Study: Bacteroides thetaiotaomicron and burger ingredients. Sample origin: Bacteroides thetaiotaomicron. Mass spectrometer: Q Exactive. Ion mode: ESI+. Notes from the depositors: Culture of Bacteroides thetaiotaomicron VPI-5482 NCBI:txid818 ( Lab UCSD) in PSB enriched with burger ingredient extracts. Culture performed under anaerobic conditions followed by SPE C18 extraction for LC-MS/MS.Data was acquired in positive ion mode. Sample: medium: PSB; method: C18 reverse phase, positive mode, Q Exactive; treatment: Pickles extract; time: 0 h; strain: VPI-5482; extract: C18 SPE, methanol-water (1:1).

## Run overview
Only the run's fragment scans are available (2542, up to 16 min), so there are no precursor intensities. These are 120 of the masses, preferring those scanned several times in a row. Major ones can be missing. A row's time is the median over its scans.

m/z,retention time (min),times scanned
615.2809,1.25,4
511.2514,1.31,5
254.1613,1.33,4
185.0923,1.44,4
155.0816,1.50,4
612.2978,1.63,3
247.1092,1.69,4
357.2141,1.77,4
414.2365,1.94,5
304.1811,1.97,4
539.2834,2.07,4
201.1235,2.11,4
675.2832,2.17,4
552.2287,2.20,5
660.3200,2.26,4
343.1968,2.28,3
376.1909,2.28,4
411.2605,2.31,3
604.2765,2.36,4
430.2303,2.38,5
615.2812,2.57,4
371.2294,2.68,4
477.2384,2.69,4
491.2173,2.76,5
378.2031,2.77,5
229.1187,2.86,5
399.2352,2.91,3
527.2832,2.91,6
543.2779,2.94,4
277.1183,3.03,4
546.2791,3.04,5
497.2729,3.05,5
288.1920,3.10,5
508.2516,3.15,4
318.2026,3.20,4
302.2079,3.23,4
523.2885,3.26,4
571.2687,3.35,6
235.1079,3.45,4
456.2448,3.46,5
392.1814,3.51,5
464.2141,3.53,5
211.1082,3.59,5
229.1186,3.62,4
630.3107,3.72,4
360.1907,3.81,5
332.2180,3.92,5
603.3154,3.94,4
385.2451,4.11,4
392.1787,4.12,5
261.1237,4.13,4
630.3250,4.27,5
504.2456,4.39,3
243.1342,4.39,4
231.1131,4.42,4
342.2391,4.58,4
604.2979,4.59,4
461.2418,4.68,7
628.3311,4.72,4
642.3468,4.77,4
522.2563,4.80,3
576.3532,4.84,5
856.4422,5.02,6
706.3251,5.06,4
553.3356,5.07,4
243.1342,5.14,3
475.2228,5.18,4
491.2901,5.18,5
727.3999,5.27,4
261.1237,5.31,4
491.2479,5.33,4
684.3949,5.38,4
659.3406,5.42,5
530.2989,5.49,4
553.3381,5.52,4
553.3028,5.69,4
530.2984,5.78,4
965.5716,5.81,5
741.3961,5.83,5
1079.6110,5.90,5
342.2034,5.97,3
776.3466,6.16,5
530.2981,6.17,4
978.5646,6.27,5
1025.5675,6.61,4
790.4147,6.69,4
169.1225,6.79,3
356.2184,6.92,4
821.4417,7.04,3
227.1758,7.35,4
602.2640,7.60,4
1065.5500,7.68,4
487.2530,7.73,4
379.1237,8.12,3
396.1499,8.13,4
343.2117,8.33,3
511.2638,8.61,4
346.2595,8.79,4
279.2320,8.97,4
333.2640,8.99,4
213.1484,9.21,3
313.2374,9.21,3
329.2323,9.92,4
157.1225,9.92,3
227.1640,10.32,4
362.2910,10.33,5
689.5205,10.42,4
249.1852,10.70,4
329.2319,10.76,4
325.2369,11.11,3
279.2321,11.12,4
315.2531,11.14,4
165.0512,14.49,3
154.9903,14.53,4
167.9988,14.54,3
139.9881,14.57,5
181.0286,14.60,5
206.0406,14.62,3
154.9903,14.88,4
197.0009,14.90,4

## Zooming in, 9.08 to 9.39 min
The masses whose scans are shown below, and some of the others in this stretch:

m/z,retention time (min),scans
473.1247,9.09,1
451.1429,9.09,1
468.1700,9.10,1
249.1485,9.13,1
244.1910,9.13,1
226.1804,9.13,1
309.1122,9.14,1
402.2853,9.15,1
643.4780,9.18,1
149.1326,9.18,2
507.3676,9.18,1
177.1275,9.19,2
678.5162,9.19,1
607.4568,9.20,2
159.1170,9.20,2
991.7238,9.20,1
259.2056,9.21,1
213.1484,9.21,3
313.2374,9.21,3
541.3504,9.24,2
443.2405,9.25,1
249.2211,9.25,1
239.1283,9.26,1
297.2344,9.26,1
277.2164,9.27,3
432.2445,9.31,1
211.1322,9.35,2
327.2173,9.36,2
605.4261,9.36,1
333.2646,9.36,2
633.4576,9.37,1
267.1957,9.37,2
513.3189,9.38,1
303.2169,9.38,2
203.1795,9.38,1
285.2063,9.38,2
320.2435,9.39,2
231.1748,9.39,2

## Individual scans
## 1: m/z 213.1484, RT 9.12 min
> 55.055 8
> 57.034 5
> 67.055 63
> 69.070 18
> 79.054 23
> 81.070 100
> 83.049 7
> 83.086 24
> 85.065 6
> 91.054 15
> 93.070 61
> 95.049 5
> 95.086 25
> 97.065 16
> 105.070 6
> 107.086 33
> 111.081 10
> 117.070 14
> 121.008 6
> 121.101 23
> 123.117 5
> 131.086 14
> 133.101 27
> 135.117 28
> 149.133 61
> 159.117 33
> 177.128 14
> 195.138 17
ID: Composition C12H21O3+; not identified further. Estimated probability 1.00.
Peaks:
55.055: C4H7+
57.034: C3H5O+
67.055: C5H7+
69.070: C5H9+
79.054: C6H7+
81.070: C6H9+
83.049: C5H7O+
83.086: C6H11+
85.065: C5H9O+
91.054: C7H7+
93.070: C7H9+
95.049: C6H7O+
95.086: C7H11+
97.065: C6H9O+
105.070: C8H9+
107.086: C8H11+
111.081: C7H11O+
117.070: C9H9+
121.101: C9H13+ loss of C3H8O3
123.117: C9H15+ loss of C3H6O3
131.086: C10H11+
133.101: C10H13+
135.117: C10H15+ loss of C2H6O3
149.133: C11H17+ loss of CH2O2 + H2O
159.117: C12H15+ loss of 3 H2O
177.128: C12H17O+ loss of 2 H2O
195.138: C12H19O2+ loss of H2O

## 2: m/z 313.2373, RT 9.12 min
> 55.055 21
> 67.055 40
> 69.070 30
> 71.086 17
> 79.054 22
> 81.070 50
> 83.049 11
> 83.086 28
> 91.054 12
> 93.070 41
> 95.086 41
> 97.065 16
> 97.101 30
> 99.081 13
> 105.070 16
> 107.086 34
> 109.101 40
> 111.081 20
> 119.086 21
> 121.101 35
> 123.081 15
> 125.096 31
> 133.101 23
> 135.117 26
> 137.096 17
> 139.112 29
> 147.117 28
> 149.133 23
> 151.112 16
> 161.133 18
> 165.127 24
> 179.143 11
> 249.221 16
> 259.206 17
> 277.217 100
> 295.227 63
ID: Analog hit: FA 18:2;O3 | [M+H-H2O]+ | delta +2.0157 | +H2. That gives C18H33O4+. Reads as two more hydrogens (a reduced form). The formula is firmer than the structure.
Peaks:
55.055: C4H7+
67.055: C5H7+
69.070: C5H9+
71.086: C5H11+
79.054: C6H7+
81.070: C6H9+
83.049: C5H7O+
83.086: C6H11+
91.054: C7H7+
93.070: C7H9+
95.086: C7H11+
97.065: C6H9O+
97.101: C7H13+
99.081: C6H11O+
105.070: C8H9+
107.086: C8H11+
109.101: C8H13+
111.081: C7H11O+
119.086: C9H11+
121.101: C9H13+
123.081: C8H11O+
125.096: C8H13O+
133.101: C10H13+
135.117: C10H15+
137.096: C9H13O+
139.112: C9H15O+
147.117: C11H15+
149.133: C11H17+
151.112: C10H15O+
161.133: C12H17+
165.127: C11H17O+
179.143: C12H19O+
259.206: C18H27O+ loss of 3 H2O
277.217: C18H29O2+ loss of 2 H2O
295.227: C18H31O3+ loss of H2O

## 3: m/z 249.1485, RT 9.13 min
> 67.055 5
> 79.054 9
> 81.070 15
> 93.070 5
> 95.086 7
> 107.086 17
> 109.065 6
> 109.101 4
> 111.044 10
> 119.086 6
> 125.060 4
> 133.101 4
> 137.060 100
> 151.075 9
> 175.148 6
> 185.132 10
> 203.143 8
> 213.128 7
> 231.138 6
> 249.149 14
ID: Composition C15H21O3+; not identified further. Estimated probability 1.00.
Peaks:
67.055: C5H7+
79.054: C6H7+
81.070: C6H9+
93.070: C7H9+
95.086: C7H11+
107.086: C8H11+
109.065: C7H9O+
109.101: C8H13+
111.044: C6H7O2+
119.086: C9H11+
125.060: C7H9O2+
133.101: C10H13+
137.060: C8H9O2+
151.075: C9H11O2+ loss of C6H10O
175.148: C13H19+ loss of C2H2O3
185.132: C14H17+ loss of CH2O2 + H2O
203.143: C14H19O+ loss of CH2O2
213.128: C15H17O+ loss of 2 H2O
231.138: C15H19O2+ loss of H2O
249.149: C15H21O3+ precursor

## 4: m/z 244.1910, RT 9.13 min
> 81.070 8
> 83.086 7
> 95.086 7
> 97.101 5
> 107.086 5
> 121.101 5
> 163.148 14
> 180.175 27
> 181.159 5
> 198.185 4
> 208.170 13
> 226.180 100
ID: Ion C13H26NO3+, likely [M+H]+ of C13H25NO3; structure open. Estimated probability 0.99.
Structure candidates for C13H25NO3 [M+H]+, most likely first:
13-amino-13-oxotridecanoic acid, NC(=O)CCCCCCCCCCCC(=O)O (in silico), p=0.21
not listed, p=0.79
Peaks:
81.070: C6H9+
83.086: C6H11+
95.086: C7H11+
97.101: C7H13+
107.086: C8H11+
121.101: C9H13+
163.148: C12H19+
180.175: C12H22N+ loss of CH2O2 + H2O
181.159: C12H21O+ loss of CH5NO2
198.185: C12H24NO+ loss of CH2O2
208.170: C13H22NO+ loss of 2 H2O
226.180: C13H24NO2+ loss of H2O

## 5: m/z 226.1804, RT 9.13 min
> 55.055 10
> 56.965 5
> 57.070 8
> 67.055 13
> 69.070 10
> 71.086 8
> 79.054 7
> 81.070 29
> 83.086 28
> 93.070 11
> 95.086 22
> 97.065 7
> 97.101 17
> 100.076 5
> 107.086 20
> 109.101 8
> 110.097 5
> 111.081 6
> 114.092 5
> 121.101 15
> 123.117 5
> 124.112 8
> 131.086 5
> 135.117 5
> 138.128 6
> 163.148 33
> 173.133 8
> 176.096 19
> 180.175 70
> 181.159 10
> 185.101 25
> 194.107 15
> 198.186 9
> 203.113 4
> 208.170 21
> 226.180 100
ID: Comes out with scan 4, and the two masses fit one molecule, C13H25NO3, as [M+H]+ there and [M+H-H2O]+ here. That would make the ion C13H24NO2+.
Peaks:
55.055: C4H7+
57.070: C4H9+
67.055: C5H7+
69.070: C5H9+
71.086: C5H11+
79.054: C6H7+
81.070: C6H9+
83.086: C6H11+
93.070: C7H9+
95.086: C7H11+
97.065: C6H9O+
97.101: C7H13+
100.076: C5H10NO+
107.086: C8H11+
109.101: C8H13+
110.097: C7H12N+
111.081: C7H11O+
114.092: C6H12NO+
121.101: C9H13+
123.117: C9H15+
124.112: C8H14N+
131.086: C10H11+
135.117: C10H15+ loss of C3H9NO2
138.128: C9H16N+ loss of C4H8O2
163.148: C12H19+ loss of CH5NO2
173.133: C13H17+ loss of 2 H2O + NH3
180.175: C12H22N+ loss of CH2O2
181.159: C12H21O+ loss of CH3NO
198.186: C12H24NO+ loss of CO
208.170: C13H22NO+ loss of H2O
226.180: C13H24NO2+ precursor

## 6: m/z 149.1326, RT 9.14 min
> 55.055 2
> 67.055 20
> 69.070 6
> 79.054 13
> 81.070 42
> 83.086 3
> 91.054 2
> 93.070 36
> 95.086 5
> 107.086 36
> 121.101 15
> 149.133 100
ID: Composition C11H17+; not identified further. Estimated probability 1.00.
Peaks:
55.055: C4H7+ loss of C7H10
67.055: C5H7+ loss of C6H10
69.070: C5H9+ loss of C6H8
79.054: C6H7+ loss of C5H10
81.070: C6H9+ loss of C5H8
83.086: C6H11+ loss of C5H6
91.054: C7H7+ loss of C4H10
93.070: C7H9+ loss of C4H8
95.086: C7H11+ loss of C4H6
107.086: C8H11+ loss of C3H6
121.101: C9H13+ loss of C2H4
149.133: C11H17+ precursor

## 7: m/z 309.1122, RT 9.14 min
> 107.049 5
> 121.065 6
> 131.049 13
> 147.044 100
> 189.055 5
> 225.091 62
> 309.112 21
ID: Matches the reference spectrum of Bisdemethoxycurcumin. Formula C19H16O4, ion [M+H]+, structure O=C(C=Cc1ccc(O)cc1)CC(=O)C=Cc1ccc(O)cc1. Ambiguous: 5-hydroxy-1,7-bis(4-hydroxyphenyl)hepta-1,4,6-trien-3-one (O=C(C=Cc1ccc(O)cc1)C=C(O)C=Cc1ccc(O)cc1) fits too.
Peaks:
107.049: C7H7O+
121.065: C8H9O+
131.049: C9H7O+
147.044: C9H7O2+
189.055: C11H9O3+
225.091: C15H13O2+ loss of C4H4O2
309.112: C19H17O4+ precursor

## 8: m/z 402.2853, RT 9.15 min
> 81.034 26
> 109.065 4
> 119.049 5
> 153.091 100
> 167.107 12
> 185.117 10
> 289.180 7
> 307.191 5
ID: Best ion formula, uncertain: C21H40NO6+. This ion alone may not settle the call. Estimated probability 0.85.
Peaks:
81.034: C5H5O+
109.065: C7H9O+
119.049: C8H7O+
153.091: C9H13O2+
167.107: C10H15O2+
185.117: C10H17O3+
289.180: C18H25O3+
307.191: C18H27O4+

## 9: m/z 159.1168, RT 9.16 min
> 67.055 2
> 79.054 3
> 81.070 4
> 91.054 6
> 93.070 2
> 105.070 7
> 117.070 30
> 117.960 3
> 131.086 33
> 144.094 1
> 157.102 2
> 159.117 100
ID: Composition C12H15+; not identified further. Estimated probability 1.00.
Peaks:
67.055: C5H7+ loss of C7H8
79.054: C6H7+ loss of C6H8
81.070: C6H9+ loss of C6H6
91.054: C7H7+ loss of C5H8
93.070: C7H9+ loss of C5H6
105.070: C8H9+ loss of C4H6
117.070: C9H9+ loss of C3H6
131.086: C10H11+ loss of C2H4
159.117: C12H15+ precursor

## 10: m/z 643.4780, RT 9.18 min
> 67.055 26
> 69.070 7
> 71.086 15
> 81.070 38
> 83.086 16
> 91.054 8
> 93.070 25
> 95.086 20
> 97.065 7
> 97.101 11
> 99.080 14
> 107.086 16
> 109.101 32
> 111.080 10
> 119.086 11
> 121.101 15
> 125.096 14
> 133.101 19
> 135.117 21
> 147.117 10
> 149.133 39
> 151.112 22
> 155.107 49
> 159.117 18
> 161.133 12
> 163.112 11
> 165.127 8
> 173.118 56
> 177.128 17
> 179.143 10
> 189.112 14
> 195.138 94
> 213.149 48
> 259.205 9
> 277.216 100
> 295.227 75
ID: Best ion formula, uncertain: C36H67O9+. This ion alone may not settle the call. Estimated probability 0.89.
Peaks:
67.055: C5H7+
69.070: C5H9+
71.086: C5H11+
81.070: C6H9+
83.086: C6H11+
91.054: C7H7+
93.070: C7H9+
95.086: C7H11+
97.065: C6H9O+
97.101: C7H13+
99.080: C6H11O+
107.086: C8H11+
109.101: C8H13+
111.080: C7H11O+
119.086: C9H11+
121.101: C9H13+
125.096: C8H13O+
133.101: C10H13+
135.117: C10H15+
147.117: C11H15+
149.133: C11H17+
151.112: C10H15O+
155.107: C9H15O2+
159.117: C12H15+
161.133: C12H17+
163.112: C11H15O+
165.127: C11H17O+
173.118: C9H17O3+
177.128: C12H17O+
179.143: C12H19O+
189.112: C9H17O4+
195.138: C12H19O2+
213.149: C12H21O3+
259.205: C18H27O+
277.216: C18H29O2+
295.227: C18H31O3+

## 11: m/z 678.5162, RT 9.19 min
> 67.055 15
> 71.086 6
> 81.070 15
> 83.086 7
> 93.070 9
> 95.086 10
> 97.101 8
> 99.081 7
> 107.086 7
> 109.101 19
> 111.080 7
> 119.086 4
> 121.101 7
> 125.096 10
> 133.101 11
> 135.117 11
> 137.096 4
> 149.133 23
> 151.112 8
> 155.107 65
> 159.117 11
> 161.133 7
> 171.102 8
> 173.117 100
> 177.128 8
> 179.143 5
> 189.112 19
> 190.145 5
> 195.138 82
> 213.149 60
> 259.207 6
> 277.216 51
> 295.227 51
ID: Ion C36H72NO10+, likely [M+NH4]+ of C36H68O10; structure open. Estimated probability 0.75.
Peaks:
67.055: C5H7+
71.086: C5H11+
81.070: C6H9+
83.086: C6H11+
93.070: C7H9+
95.086: C7H11+
97.101: C7H13+
99.081: C6H11O+
107.086: C8H11+
109.101: C8H13+
111.080: C7H11O+
119.086: C9H11+
121.101: C9H13+
125.096: C8H13O+
133.101: C10H13+
135.117: C10H15+
137.096: C9H13O+
149.133: C11H17+
151.112: C10H15O+
155.107: C9H15O2+
159.117: C12H15+
161.133: C12H17+
171.102: C9H15O3+
173.117: C9H17O3+
177.128: C12H17O+
179.143: C12H19O+
189.112: C9H17O4+
190.145: C9H20NO3+
195.138: C12H19O2+
213.149: C12H21O3+
259.207: C18H27O+
277.216: C18H29O2+
295.227: C18H31O3+

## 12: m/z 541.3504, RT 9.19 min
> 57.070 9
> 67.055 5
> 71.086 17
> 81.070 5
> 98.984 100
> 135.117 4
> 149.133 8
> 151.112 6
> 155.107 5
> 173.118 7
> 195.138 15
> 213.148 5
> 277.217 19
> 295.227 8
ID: Candidate ion formulas, none certain: C26H54O9P+ 0.26; C31H50NaO6+ 0.10. Small ions: 173.118 C9H17O3+, 151.112 C10H15O+, 149.133 C11H17+, 81.070 C6H9+, 71.086 C5H11+, 67.055 C5H7+, 57.070 C4H9+.

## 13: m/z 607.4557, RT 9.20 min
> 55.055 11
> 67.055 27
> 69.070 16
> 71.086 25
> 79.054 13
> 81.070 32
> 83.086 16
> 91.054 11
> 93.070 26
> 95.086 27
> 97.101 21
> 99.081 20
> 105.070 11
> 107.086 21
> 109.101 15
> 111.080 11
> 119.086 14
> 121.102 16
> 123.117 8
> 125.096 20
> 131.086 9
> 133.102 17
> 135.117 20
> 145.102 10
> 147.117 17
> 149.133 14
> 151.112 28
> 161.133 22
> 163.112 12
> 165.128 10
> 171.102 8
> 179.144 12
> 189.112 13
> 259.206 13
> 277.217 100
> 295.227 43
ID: Best ion formula, uncertain: C36H63O7+. This ion alone may not settle the call. Estimated probability 0.81.
Peaks:
55.055: C4H7+
67.055: C5H7+
69.070: C5H9+
71.086: C5H11+
79.054: C6H7+
81.070: C6H9+
83.086: C6H11+
91.054: C7H7+
93.070: C7H9+
95.086: C7H11+
97.101: C7H13+
99.081: C6H11O+
105.070: C8H9+
107.086: C8H11+
109.101: C8H13+
111.080: C7H11O+
119.086: C9H11+
121.102: C9H13+
123.117: C9H15+
125.096: C8H13O+
131.086: C10H11+
133.102: C10H13+
135.117: C10H15+
145.102: C11H13+
147.117: C11H15+
149.133: C11H17+
151.112: C10H15O+
161.133: C12H17+
163.112: C11H15O+
165.128: C11H17O+
171.102: C9H15O3+
179.144: C12H19O+
189.112: C9H17O4+
259.206: C18H27O+
277.217: C18H29O2+
295.227: C18H31O3+

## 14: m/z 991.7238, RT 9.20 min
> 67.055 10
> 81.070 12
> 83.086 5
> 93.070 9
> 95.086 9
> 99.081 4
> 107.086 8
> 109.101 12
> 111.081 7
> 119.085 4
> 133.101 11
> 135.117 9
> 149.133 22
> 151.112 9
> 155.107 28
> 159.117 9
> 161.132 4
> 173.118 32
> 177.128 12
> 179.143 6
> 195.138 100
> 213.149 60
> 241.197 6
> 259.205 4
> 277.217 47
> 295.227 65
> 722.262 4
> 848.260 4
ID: Small ions: 173.118 C9H17O3+, 159.117 C12H15+, 155.107 C9H15O2+, 151.112 C10H15O+, 149.133 C11H17+, 135.117 C10H15+, 133.101 C10H13+, 111.081 C7H11O+, 109.101 C8H13+, 107.086 C8H11+, 95.086 C7H11+, 93.070 C7H9+, 83.086 C6H11+, 81.070 C6H9+, 67.055 C5H7+.

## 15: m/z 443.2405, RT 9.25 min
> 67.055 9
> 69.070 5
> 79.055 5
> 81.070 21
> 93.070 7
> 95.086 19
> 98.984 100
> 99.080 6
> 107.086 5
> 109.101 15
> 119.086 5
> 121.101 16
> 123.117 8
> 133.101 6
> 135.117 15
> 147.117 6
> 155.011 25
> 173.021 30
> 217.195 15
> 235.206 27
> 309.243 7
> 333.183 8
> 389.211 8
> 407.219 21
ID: Ion C19H40O9P+, likely [M+H]+ of C19H39O9P; structure open. Estimated probability 0.88.
Peaks:
67.055: C5H7+
69.070: C5H9+
79.055: C6H7+
81.070: C6H9+
93.070: C7H9+
95.086: C7H11+
98.984: H4O4P+
99.080: C6H11O+
107.086: C8H11+
109.101: C8H13+
119.086: C9H11+
121.101: C9H13+
123.117: C9H15+
133.101: C10H13+
135.117: C10H15+
147.117: C11H15+
155.011: C3H8O5P+
173.021: C3H10O6P+
217.195: C16H25+
235.206: C16H27O+
333.183: C16H30O5P+
389.211: C19H34O6P+ loss of 3 H2O
407.219: C19H36O7P+ loss of 2 H2O

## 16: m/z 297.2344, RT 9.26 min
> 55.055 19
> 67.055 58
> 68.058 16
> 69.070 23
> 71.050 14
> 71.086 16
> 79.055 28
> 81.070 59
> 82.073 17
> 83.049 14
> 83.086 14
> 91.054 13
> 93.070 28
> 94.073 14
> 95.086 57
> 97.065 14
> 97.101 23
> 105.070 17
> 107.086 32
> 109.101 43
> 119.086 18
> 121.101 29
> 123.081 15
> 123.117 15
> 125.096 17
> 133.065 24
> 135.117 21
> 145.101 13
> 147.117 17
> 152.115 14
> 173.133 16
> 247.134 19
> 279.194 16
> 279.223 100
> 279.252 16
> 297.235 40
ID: Small ions: 173.133 C13H17+, 147.117 C11H15+, 135.117 C10H15+, 123.117 C9H15+, 121.101 C9H13+, 119.086 C9H11+, 109.101 C8H13+, 107.086 C8H11+, 105.070 C8H9+, 97.101 C7H13+, 97.065 C6H9O+, 95.086 C7H11+, 93.070 C7H9+, 91.054 C7H7+, 83.086 C6H11+, 83.049 C5H7O+, 81.070 C6H9+, 79.055 C6H7+, 71.086 C5H11+, 71.050 C4H7O+, 69.070 C5H9+, 67.055 C5H7+, 55.055 C4H7+.

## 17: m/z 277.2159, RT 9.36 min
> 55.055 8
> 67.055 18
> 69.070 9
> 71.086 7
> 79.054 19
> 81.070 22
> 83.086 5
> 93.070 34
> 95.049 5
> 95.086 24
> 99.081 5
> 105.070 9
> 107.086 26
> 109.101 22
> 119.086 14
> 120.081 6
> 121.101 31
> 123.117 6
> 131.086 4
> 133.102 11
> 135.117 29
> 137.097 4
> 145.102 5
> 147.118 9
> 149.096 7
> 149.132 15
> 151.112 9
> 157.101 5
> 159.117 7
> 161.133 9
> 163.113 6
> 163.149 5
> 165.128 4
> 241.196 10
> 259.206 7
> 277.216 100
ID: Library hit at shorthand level: FA 18:4 | C18H28O2 | [M+H]+.
Peaks:
55.055: C4H7+
67.055: C5H7+
69.070: C5H9+
71.086: C5H11+
79.054: C6H7+
81.070: C6H9+
83.086: C6H11+
93.070: C7H9+
95.049: C6H7O+
95.086: C7H11+
99.081: C6H11O+
105.070: C8H9+
107.086: C8H11+
109.101: C8H13+
119.086: C9H11+
121.101: C9H13+
123.117: C9H15+
131.086: C10H11+
133.102: C10H13+
135.117: C10H15+
137.097: C9H13O+
145.102: C11H13+
147.118: C11H15+
149.096: C10H13O+
149.132: C11H17+
151.112: C10H15O+
159.117: C12H15+
161.133: C12H17+
163.149: C12H19+
165.128: C11H17O+
241.196: C18H25+ loss of 2 H2O
259.206: C18H27O+ loss of H2O
277.216: C18H29O2+ precursor

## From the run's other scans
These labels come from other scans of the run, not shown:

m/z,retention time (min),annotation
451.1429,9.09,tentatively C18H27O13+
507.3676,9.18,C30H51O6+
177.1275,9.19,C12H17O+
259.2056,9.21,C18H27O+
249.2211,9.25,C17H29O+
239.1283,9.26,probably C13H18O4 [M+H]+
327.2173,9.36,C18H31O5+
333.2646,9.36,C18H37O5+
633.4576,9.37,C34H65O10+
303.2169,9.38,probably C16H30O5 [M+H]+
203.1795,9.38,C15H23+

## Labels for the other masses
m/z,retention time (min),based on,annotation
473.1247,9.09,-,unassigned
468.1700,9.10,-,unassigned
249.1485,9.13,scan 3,C15H21O3+
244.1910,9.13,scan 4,probably C13H25NO3 [M+H]+
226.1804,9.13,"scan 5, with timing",probably [M+H-H2O]+ of the molecule that gives 244.1910 (C13H25NO3)
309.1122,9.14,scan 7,"putatively Bisdemethoxycurcumin or an isomer, C19H16O4 [M+H]+"
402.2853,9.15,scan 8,tentatively C21H40NO6+
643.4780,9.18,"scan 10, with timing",probably [M+H-H2O]+ of the molecule that gives 678.5162 (C36H68O10)
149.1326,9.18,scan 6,C11H17+
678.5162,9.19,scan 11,probably C36H68O10 [M+NH4]+
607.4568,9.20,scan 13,tentatively C36H63O7+
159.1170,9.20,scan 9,C12H15+
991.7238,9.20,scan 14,unassigned
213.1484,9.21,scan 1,C12H21O3+
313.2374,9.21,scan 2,C18H33O4+
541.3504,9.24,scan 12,unassigned
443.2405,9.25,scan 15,probably C19H39O9P [M+H]+
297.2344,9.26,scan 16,unassigned
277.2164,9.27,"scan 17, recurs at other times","putatively FA 18:4, C18H28O2 [M+H]+ (perhaps background, or a peak's tail)"
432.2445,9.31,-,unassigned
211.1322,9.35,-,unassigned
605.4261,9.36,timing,probably [2M+H]+ of the molecule that gives 303.2169 (C16H30O5)
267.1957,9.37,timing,probably [M+H-2H2O]+ of the molecule that gives 303.2169 (C16H30O5)
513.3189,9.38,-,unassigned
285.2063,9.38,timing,probably [M+H-H2O]+ of the molecule that gives 303.2169 (C16H30O5)
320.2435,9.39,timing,probably [M+NH4]+ of the molecule that gives 303.2169 (C16H30O5)
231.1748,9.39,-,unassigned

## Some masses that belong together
- At 9.13 min, 2 masses probably come from one molecule, C13H25NO3: 244.1910 [M+H]+ and 226.1804 [M+H-H2O]+.
- At 9.19 min, 2 masses probably come from one molecule, C36H68O10: 678.5162 [M+NH4]+ and 643.4780 [M+H-H2O]+.
- At 9.38 min, 5 masses probably come from one molecule, C16H30O5: 303.2169 [M+H]+, 320.2435 [M+NH4]+, 285.2063 [M+H-H2O]+, 267.1957 [M+H-2H2O]+ and 605.4261 [2M+H]+.